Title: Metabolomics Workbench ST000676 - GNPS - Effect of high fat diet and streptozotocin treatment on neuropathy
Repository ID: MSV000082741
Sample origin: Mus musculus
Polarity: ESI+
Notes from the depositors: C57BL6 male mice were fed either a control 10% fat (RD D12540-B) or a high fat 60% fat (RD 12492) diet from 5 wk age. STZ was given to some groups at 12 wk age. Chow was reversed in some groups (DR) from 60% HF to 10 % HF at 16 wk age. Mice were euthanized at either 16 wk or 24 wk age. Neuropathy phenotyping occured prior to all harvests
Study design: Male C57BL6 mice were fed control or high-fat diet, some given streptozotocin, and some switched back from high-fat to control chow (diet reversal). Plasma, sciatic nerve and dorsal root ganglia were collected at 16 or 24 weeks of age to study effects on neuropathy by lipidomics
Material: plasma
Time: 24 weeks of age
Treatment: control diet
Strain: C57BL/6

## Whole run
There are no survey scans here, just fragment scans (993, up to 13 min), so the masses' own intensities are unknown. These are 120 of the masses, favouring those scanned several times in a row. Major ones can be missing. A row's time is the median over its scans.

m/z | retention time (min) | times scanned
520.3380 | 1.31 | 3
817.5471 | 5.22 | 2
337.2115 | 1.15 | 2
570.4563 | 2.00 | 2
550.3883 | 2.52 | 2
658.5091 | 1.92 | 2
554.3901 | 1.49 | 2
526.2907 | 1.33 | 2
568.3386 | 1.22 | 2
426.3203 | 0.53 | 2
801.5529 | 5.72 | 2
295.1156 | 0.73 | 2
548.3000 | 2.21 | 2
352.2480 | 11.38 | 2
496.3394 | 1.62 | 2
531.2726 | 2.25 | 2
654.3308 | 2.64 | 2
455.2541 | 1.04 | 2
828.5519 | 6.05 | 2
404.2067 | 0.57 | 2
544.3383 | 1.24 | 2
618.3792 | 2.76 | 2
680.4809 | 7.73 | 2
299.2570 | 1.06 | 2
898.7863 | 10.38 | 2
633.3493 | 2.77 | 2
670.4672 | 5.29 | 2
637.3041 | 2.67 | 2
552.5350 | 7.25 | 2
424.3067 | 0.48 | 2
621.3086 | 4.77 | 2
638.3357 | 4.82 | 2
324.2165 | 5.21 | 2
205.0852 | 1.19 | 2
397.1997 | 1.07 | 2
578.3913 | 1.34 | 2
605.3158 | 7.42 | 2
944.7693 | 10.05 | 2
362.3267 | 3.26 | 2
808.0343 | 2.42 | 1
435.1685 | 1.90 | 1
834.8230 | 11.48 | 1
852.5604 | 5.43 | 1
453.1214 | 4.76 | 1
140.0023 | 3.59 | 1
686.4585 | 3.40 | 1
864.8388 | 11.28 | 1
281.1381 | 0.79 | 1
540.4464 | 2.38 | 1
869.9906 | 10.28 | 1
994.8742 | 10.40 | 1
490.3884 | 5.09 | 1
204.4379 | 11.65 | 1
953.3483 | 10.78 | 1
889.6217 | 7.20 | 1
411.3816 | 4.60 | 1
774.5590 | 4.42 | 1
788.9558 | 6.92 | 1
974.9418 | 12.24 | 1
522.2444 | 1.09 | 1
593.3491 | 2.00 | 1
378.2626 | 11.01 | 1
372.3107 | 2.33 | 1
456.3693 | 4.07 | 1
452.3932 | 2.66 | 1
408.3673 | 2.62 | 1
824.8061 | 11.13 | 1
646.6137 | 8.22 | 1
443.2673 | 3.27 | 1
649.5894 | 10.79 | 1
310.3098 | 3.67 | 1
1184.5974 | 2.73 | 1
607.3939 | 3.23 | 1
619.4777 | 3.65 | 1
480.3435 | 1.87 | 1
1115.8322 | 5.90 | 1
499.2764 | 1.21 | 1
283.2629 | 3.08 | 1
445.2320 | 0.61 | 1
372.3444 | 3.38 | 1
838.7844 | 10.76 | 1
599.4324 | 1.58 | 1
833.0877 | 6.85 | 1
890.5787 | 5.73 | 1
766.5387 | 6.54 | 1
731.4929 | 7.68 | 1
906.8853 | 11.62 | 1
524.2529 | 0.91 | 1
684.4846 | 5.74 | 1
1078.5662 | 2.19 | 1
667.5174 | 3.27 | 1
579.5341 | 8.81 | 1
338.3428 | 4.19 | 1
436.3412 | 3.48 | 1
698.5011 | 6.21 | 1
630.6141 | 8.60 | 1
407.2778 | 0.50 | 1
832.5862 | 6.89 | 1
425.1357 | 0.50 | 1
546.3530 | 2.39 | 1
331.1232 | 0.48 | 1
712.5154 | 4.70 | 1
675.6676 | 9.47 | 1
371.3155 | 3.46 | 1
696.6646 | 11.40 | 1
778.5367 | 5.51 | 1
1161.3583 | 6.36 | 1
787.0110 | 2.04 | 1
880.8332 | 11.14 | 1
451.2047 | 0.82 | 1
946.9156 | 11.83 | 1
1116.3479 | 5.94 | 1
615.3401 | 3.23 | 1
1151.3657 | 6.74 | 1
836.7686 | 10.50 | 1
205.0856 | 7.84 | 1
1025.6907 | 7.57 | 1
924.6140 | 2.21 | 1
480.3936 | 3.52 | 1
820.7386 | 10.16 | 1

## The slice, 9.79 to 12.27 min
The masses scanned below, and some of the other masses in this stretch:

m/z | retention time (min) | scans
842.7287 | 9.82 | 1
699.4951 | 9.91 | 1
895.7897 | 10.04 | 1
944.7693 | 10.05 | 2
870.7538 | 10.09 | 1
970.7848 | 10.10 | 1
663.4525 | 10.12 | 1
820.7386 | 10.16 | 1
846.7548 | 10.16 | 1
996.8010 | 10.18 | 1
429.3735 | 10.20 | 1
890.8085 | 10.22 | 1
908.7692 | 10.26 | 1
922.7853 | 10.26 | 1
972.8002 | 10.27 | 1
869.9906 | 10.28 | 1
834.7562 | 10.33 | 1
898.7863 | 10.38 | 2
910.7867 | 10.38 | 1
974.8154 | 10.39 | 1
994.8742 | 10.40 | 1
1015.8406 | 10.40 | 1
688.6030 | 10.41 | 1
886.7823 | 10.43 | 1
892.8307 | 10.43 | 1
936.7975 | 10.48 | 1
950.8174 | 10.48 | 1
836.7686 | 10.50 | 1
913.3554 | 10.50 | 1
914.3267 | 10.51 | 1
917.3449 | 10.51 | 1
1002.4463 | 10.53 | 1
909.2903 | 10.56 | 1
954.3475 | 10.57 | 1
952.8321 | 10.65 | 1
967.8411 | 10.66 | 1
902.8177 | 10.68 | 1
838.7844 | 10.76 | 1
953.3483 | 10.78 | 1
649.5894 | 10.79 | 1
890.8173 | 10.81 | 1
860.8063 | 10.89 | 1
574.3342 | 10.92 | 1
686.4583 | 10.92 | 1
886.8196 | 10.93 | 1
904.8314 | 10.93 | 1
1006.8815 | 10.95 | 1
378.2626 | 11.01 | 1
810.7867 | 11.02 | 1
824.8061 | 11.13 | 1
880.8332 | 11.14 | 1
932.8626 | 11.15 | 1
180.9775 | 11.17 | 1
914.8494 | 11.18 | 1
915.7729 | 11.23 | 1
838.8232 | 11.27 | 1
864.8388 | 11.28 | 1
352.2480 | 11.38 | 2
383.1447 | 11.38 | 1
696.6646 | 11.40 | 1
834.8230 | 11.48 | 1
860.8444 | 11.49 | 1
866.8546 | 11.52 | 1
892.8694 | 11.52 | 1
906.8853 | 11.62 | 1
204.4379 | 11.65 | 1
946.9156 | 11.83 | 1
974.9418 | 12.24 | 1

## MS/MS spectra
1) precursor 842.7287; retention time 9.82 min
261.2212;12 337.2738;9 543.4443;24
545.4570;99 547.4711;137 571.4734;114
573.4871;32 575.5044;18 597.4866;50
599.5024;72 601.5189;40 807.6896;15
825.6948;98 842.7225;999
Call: C53H96NO6+; most likely C53H92O6 as [M+NH4]+. No structure assigned.
Annotated peaks:
- 842.7225 = C53H96NO6+ (precursor)
- 825.6948 = C53H93O6+ loss of NH3
- 807.6896 = C53H91O5+ loss of H2O + NH3
- 601.5189 = C39H69O4+
- 599.5024 = C39H67O4+
- 597.4866 = C39H65O4+
- 575.5044 = C37H67O4+
- 573.4871 = C37H65O4+
- 571.4734 = C37H63O4+
- 547.4711 = C35H63O4+
- 545.4570 = C35H61O4+
- 337.2738 = C21H37O3+
- 261.2212 = C18H29O+

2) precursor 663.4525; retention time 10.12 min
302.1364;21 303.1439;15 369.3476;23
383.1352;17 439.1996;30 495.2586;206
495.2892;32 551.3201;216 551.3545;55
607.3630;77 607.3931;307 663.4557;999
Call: Ion formula probably C42H64O4P+. This scan alone may not settle the call.

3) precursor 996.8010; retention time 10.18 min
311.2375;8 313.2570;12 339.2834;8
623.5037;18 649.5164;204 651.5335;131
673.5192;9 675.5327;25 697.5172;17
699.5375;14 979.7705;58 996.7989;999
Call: triacylglycerol; TG 62:12; C65H102O6; [M+NH4]+. Only the total of carbons and double bonds is known.
Annotated peaks:
- 996.7989 = C65H106NO6+ (precursor)
- 979.7705 = C65H103O6+ loss of NH3
- 699.5375 = C47H71O4+
- 697.5172 = C47H69O4+
- 675.5327 = C45H71O4+
- 673.5192 = C45H69O4+
- 651.5335 = C43H71O4+
- 649.5164 = C43H69O4+
- 623.5037 = C41H67O4+

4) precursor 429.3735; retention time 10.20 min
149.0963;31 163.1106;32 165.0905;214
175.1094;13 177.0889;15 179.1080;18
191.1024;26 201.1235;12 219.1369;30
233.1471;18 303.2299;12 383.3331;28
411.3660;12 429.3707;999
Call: Tentative formulas, best first: C29H49O2+, score 0.89. Assuming C29H49O2+: assigned product ions: 303.2299 C20H31O2+, 219.1369 C14H19O2+, 165.0905 C10H13O2+, 163.1106 C11H15O+, 149.0963 C10H13O+. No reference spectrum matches.

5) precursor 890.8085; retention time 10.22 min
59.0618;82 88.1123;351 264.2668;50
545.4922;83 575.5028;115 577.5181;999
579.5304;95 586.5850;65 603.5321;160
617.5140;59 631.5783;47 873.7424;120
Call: Ion formula C56H108NO6+; adduct and structure open. Class: Glycerolipids.
Annotated peaks:
- 603.5321 = C39H71O4+
- 579.5304 = C37H71O4+
- 577.5181 = C37H69O4+
- 575.5028 = C37H67O4+
- 545.4922 = C36H65O3+
- 264.2668 = C18H34N+

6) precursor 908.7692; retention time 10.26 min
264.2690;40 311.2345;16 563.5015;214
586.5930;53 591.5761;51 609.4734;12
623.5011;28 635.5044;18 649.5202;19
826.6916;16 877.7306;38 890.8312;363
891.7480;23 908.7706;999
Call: Lipid: TG 55:7 (C58H98O6, [M+NH4]+). Only the total of carbons and double bonds is known.
Annotated peaks:
- 908.7706 = C58H102NO6+ (precursor)
- 877.7306 = C57H97O6+ loss of CH5N
- 826.6916 = C52H92NO6+ loss of C6H10
- 649.5202 = C43H69O4+
- 635.5044 = C42H67O4+
- 623.5011 = C41H67O4+
- 591.5761 = C42H73N+•
- 586.5930 = C40H76NO+
- 563.5015 = C36H67O4+
- 311.2345 = C22H31O+
- 264.2690 = C18H34N+

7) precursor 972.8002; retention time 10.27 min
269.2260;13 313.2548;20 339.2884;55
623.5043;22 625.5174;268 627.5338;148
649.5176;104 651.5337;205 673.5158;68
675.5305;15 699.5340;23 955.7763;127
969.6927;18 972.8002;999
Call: triacylglycerol; TG 60:10; C63H102O6; [M+NH4]+.
Annotated peaks:
- 972.8002 = C63H106NO6+ (precursor)
- 955.7763 = C63H103O6+ loss of NH3
- 699.5340 = C47H71O4+
- 675.5305 = C45H71O4+
- 673.5158 = C45H69O4+
- 651.5337 = C43H71O4+
- 649.5176 = C43H69O4+
- 627.5338 = C41H71O4+
- 625.5174 = C41H69O4+
- 339.2884 = C21H39O3+
- 269.2260 = C20H29+

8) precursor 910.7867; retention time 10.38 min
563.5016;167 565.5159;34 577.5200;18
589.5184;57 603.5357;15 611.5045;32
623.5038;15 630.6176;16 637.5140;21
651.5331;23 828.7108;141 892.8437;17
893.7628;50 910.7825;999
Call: Ion formula C58H104NO6+; adduct and structure open.
Annotated peaks:
- 910.7825 = C58H104NO6+ (precursor)
- 893.7628 = C58H101O6+ loss of NH3
- 828.7108 = C52H94NO6+ loss of C6H10
- 651.5331 = C43H71O4+
- 637.5140 = C42H69O4+
- 630.6176 = C42H80NO2+
- 623.5038 = C41H67O4+
- 611.5045 = C40H67O4+
- 589.5184 = C38H69O4+
- 565.5159 = C36H69O4+
- 563.5016 = C36H67O4+

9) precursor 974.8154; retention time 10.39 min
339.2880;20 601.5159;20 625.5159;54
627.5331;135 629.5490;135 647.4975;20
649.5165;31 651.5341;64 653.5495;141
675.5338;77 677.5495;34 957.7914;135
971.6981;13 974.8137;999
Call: Level 3: TG 60:9 | C63H104O6 | [M+NH4]+. Only the total of carbons and double bonds is known.
Annotated peaks:
- 974.8137 = C63H108NO6+ (precursor)
- 957.7914 = C63H105O6+ loss of NH3
- 677.5495 = C45H73O4+
- 675.5338 = C45H71O4+
- 653.5495 = C43H73O4+
- 651.5341 = C43H71O4+
- 649.5165 = C43H69O4+
- 647.4975 = C43H67O4+
- 629.5490 = C41H73O4+
- 627.5331 = C41H71O4+
- 625.5159 = C41H69O4+
- 601.5159 = C39H69O4+
- 339.2880 = C21H39O3+

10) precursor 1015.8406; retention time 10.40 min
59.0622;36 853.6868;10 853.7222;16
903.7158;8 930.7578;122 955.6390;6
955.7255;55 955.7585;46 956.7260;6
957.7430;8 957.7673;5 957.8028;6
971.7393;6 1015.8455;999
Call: Ion formula C65H111N2O6+; adduct and structure open. Another ion of the same compound would help confirm this.
Annotated peaks:
- 1015.8455 = C65H111N2O6+ (precursor)
- 957.8028 = C62H105N2O5+ loss of C3H6O
- 957.7673 = C61H101N2O6+ loss of C4H10
- 955.7585 = C62H101NO6+•
- 930.7578 = C60H100NO6+ loss of C5H11N
- 903.7158 = C57H95N2O6+ loss of C8H16

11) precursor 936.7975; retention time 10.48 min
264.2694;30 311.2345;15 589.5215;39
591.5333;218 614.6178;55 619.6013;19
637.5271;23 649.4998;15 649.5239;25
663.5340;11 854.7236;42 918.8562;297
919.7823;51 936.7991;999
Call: Ion formula C60H106NO6+; adduct and structure open.
Annotated peaks:
- 936.7991 = C60H106NO6+ (precursor)
- 854.7236 = C54H96NO6+ loss of C6H10
- 619.6013 = C41H79O3+
- 614.6178 = C42H80NO+
- 591.5333 = C38H71O4+
- 311.2345 = C22H31O+
- 264.2694 = C18H34N+

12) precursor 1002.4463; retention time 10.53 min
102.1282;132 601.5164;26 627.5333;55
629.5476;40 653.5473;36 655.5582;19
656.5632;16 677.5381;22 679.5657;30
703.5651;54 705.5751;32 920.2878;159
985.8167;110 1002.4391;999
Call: Small ions: 102.1282 C6H16N+. No confident formula. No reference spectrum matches.

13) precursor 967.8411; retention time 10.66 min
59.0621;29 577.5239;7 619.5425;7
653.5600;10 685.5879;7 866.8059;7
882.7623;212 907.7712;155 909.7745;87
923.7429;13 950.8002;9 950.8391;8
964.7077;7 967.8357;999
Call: Ion formula C61H111N2O6+; adduct and structure open. Another ion of the same compound would help confirm this.
Annotated peaks:
- 967.8357 = C61H111N2O6+ (precursor)
- 909.7745 = C58H103NO6+•
- 907.7712 = C59H103O6+ loss of C2H8N2
- 882.7623 = C60H100NO3+
- 653.5600 = C42H73N2O3+

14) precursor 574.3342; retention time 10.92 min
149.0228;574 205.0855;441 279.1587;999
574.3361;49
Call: Ion formula probably C32H48NO8+. Another ion of the same compound would help confirm this.
Annotated peaks:
- 574.3361 = C32H48NO8+ (precursor)
- 279.1587 = C16H23O4+
- 205.0855 = C12H13O3+
- 149.0228 = C8H5O3+

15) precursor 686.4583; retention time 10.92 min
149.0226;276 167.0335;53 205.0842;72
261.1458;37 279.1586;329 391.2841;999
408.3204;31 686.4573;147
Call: Ion formula probably C40H64NO8+. Another ion of the same compound would help confirm this.
Annotated peaks:
- 686.4573 = C40H64NO8+ (precursor)
- 391.2841 = C24H39O4+
- 279.1586 = C16H23O4+
- 205.0842 = C12H13O3+
- 167.0335 = C8H7O4+
- 149.0226 = C8H5O3+

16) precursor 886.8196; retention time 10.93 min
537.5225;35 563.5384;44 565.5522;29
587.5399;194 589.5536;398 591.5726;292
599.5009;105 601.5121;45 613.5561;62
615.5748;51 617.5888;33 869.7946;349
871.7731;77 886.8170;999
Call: Ion formula probably C57H108NO5+.
Annotated peaks:
- 886.8170 = C57H108NO5+ (precursor)
- 869.7946 = C57H105O5+ loss of NH3
- 617.5888 = C41H77O3+
- 613.5561 = C41H73O3+
- 591.5726 = C39H75O3+
- 589.5536 = C39H73O3+
- 587.5399 = C39H71O3+
- 565.5522 = C37H73O3+
- 563.5384 = C37H71O3+
- 537.5225 = C35H69O3+

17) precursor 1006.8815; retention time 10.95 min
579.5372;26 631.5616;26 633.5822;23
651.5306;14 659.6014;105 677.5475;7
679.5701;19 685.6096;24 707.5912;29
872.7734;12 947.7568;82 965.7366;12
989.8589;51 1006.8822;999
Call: Ion formula C65H116NO6+; adduct and structure open.
Annotated peaks:
- 1006.8822 = C65H116NO6+ (precursor)
- 707.5912 = C47H79O4+
- 685.6096 = C45H81O4+
- 679.5701 = C41H77NO6+•
- 677.5475 = C45H73O4+
- 651.5306 = C43H71O4+
- 633.5822 = C41H77O4+
- 631.5616 = C41H75O4+

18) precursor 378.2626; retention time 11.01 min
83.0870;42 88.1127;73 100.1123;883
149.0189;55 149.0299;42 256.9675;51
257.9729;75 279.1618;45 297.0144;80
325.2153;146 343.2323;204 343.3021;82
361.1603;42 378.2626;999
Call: Small ions: 100.1123 C6H14N+, 88.1127 C5H14N+. Tentative formulas, best first: C22H36NO4+, score 0.33. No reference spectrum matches.

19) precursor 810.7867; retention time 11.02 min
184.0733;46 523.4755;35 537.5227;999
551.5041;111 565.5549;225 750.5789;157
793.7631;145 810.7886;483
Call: Ion formula probably C51H104NO5+.
Annotated peaks:
- 810.7886 = C51H104NO5+ (precursor)
- 793.7631 = C51H101O5+ loss of NH3
- 565.5549 = C37H73O3+
- 537.5227 = C35H69O3+

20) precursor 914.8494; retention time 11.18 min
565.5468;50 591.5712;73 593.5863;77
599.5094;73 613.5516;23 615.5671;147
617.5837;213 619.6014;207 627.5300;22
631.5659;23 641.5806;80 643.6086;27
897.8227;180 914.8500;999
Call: C59H112NO5+; most likely C59H108O5 as [M+NH4]+. No structure assigned.
Annotated peaks:
- 914.8500 = C59H112NO5+ (precursor)
- 897.8227 = C59H109O5+ loss of NH3
- 631.5659 = C41H75O4+
- 619.6014 = C41H79O3+
- 617.5837 = C41H77O3+
- 615.5671 = C41H75O3+
- 613.5516 = C41H73O3+
- 593.5863 = C39H77O3+
- 591.5712 = C39H75O3+

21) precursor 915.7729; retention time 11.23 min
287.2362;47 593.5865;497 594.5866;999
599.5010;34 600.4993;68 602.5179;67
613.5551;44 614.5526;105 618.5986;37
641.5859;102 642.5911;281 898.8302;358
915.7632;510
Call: Ion formula probably C56H108KO6+. Another ion of the same compound would help confirm this.

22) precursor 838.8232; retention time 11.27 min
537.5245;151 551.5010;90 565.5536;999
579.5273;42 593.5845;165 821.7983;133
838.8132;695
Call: Lipid TG O-50:0 (C53H104O5, [M+NH4]+), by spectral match. Only the total of carbons and double bonds is known.
Annotated peaks:
- 838.8132 = C53H108NO5+ (precursor)
- 593.5845 = C39H77O3+
- 565.5536 = C37H73O3+
- 537.5245 = C35H69O3+

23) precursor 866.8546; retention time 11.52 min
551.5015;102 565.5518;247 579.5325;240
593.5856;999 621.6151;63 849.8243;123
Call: Ion formula probably C55H112NO5+.
Annotated peaks:
- 849.8243 = C55H109O5+ loss of NH3
- 621.6151 = C41H81O3+
- 593.5856 = C39H77O3+
- 565.5518 = C37H73O3+

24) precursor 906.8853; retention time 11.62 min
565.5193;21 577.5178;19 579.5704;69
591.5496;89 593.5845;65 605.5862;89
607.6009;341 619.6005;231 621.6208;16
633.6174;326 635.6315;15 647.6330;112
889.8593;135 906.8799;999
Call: Ion formula probably C58H116NO5+.
Annotated peaks:
- 906.8799 = C58H116NO5+ (precursor)
- 889.8593 = C58H113O5+ loss of NH3
- 647.6330 = C43H83O3+
- 635.6315 = C42H83O3+
- 633.6174 = C42H81O3+
- 621.6208 = C41H81O3+
- 619.6005 = C41H79O3+
- 607.6009 = C40H79O3+
- 605.5862 = C40H77O3+
- 593.5845 = C39H77O3+
- 579.5704 = C38H75O3+
- 565.5193 = C36H69O4+

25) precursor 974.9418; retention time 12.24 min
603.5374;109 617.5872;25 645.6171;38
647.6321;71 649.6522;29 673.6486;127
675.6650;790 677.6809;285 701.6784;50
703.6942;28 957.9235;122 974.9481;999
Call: Ion formula probably C63H124NO5+.
Annotated peaks:
- 974.9481 = C63H124NO5+ (precursor)
- 957.9235 = C63H121O5+ loss of NH3
- 701.6784 = C47H89O3+
- 677.6809 = C45H89O3+
- 675.6650 = C45H87O3+
- 673.6486 = C45H85O3+
- 647.6321 = C43H83O3+
- 645.6171 = C43H81O3+

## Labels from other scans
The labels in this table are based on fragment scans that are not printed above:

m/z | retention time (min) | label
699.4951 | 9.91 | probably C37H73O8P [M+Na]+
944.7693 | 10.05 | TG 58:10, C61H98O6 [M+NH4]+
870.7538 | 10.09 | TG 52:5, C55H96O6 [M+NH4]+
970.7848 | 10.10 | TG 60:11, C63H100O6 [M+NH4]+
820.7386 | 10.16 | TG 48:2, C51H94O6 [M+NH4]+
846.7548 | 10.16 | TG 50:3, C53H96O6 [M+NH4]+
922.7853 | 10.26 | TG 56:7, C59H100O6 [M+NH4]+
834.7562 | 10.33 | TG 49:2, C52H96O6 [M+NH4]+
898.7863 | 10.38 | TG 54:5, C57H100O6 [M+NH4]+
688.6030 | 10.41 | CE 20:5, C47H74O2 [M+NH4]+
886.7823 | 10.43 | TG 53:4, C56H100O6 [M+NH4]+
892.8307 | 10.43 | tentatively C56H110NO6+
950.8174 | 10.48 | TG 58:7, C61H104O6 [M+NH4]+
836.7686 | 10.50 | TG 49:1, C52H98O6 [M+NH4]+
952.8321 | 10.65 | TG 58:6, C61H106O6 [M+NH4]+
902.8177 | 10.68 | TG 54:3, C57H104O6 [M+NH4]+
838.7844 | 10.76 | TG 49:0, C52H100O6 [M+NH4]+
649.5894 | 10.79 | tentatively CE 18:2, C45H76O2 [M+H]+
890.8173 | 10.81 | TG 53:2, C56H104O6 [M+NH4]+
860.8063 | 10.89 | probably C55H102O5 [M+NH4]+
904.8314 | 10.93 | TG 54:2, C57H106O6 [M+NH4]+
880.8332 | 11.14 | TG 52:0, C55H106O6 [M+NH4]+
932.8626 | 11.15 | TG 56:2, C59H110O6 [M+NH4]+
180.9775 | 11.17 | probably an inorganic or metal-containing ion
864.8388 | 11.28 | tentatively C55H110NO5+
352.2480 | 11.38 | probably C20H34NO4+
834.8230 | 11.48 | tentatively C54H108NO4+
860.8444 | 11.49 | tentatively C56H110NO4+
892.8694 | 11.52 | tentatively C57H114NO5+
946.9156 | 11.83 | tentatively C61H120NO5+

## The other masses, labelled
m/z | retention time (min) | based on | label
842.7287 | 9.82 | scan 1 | probably C53H92O6 [M+NH4]+
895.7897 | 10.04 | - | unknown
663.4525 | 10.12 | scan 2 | tentatively C42H64O4P+
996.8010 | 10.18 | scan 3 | TG 62:12, C65H102O6 [M+NH4]+
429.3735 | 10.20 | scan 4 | unknown
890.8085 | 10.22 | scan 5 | C56H108NO6+
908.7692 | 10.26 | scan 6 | TG 55:7, C58H98O6 [M+NH4]+
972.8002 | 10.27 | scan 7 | TG 60:10, C63H102O6 [M+NH4]+
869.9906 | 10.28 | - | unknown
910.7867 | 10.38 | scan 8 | C58H104NO6+
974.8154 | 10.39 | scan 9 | TG 60:9, C63H104O6 [M+NH4]+
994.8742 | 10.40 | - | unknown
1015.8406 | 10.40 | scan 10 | probably C65H111N2O6+
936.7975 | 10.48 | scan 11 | C60H106NO6+
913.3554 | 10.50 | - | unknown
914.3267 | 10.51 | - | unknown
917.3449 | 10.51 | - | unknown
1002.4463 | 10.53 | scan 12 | unknown
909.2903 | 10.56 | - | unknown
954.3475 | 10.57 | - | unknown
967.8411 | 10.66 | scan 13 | probably C61H111N2O6+
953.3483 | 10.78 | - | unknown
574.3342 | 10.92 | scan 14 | tentatively C32H48NO8+
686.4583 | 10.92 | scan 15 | tentatively C40H64NO8+
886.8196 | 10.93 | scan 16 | tentatively C57H108NO5+
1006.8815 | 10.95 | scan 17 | C65H116NO6+
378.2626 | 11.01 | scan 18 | unknown
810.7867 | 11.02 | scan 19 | tentatively C51H104NO5+
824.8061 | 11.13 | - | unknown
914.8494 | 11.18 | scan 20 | probably C59H108O5 [M+NH4]+
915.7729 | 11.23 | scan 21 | tentatively C56H108KO6+
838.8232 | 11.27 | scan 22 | putatively TG O-50:0, C53H104O5 [M+NH4]+
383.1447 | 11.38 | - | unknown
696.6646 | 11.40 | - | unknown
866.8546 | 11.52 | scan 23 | tentatively C55H112NO5+
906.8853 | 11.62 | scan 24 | tentatively C58H116NO5+
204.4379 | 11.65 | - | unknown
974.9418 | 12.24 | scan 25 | tentatively C63H124NO5+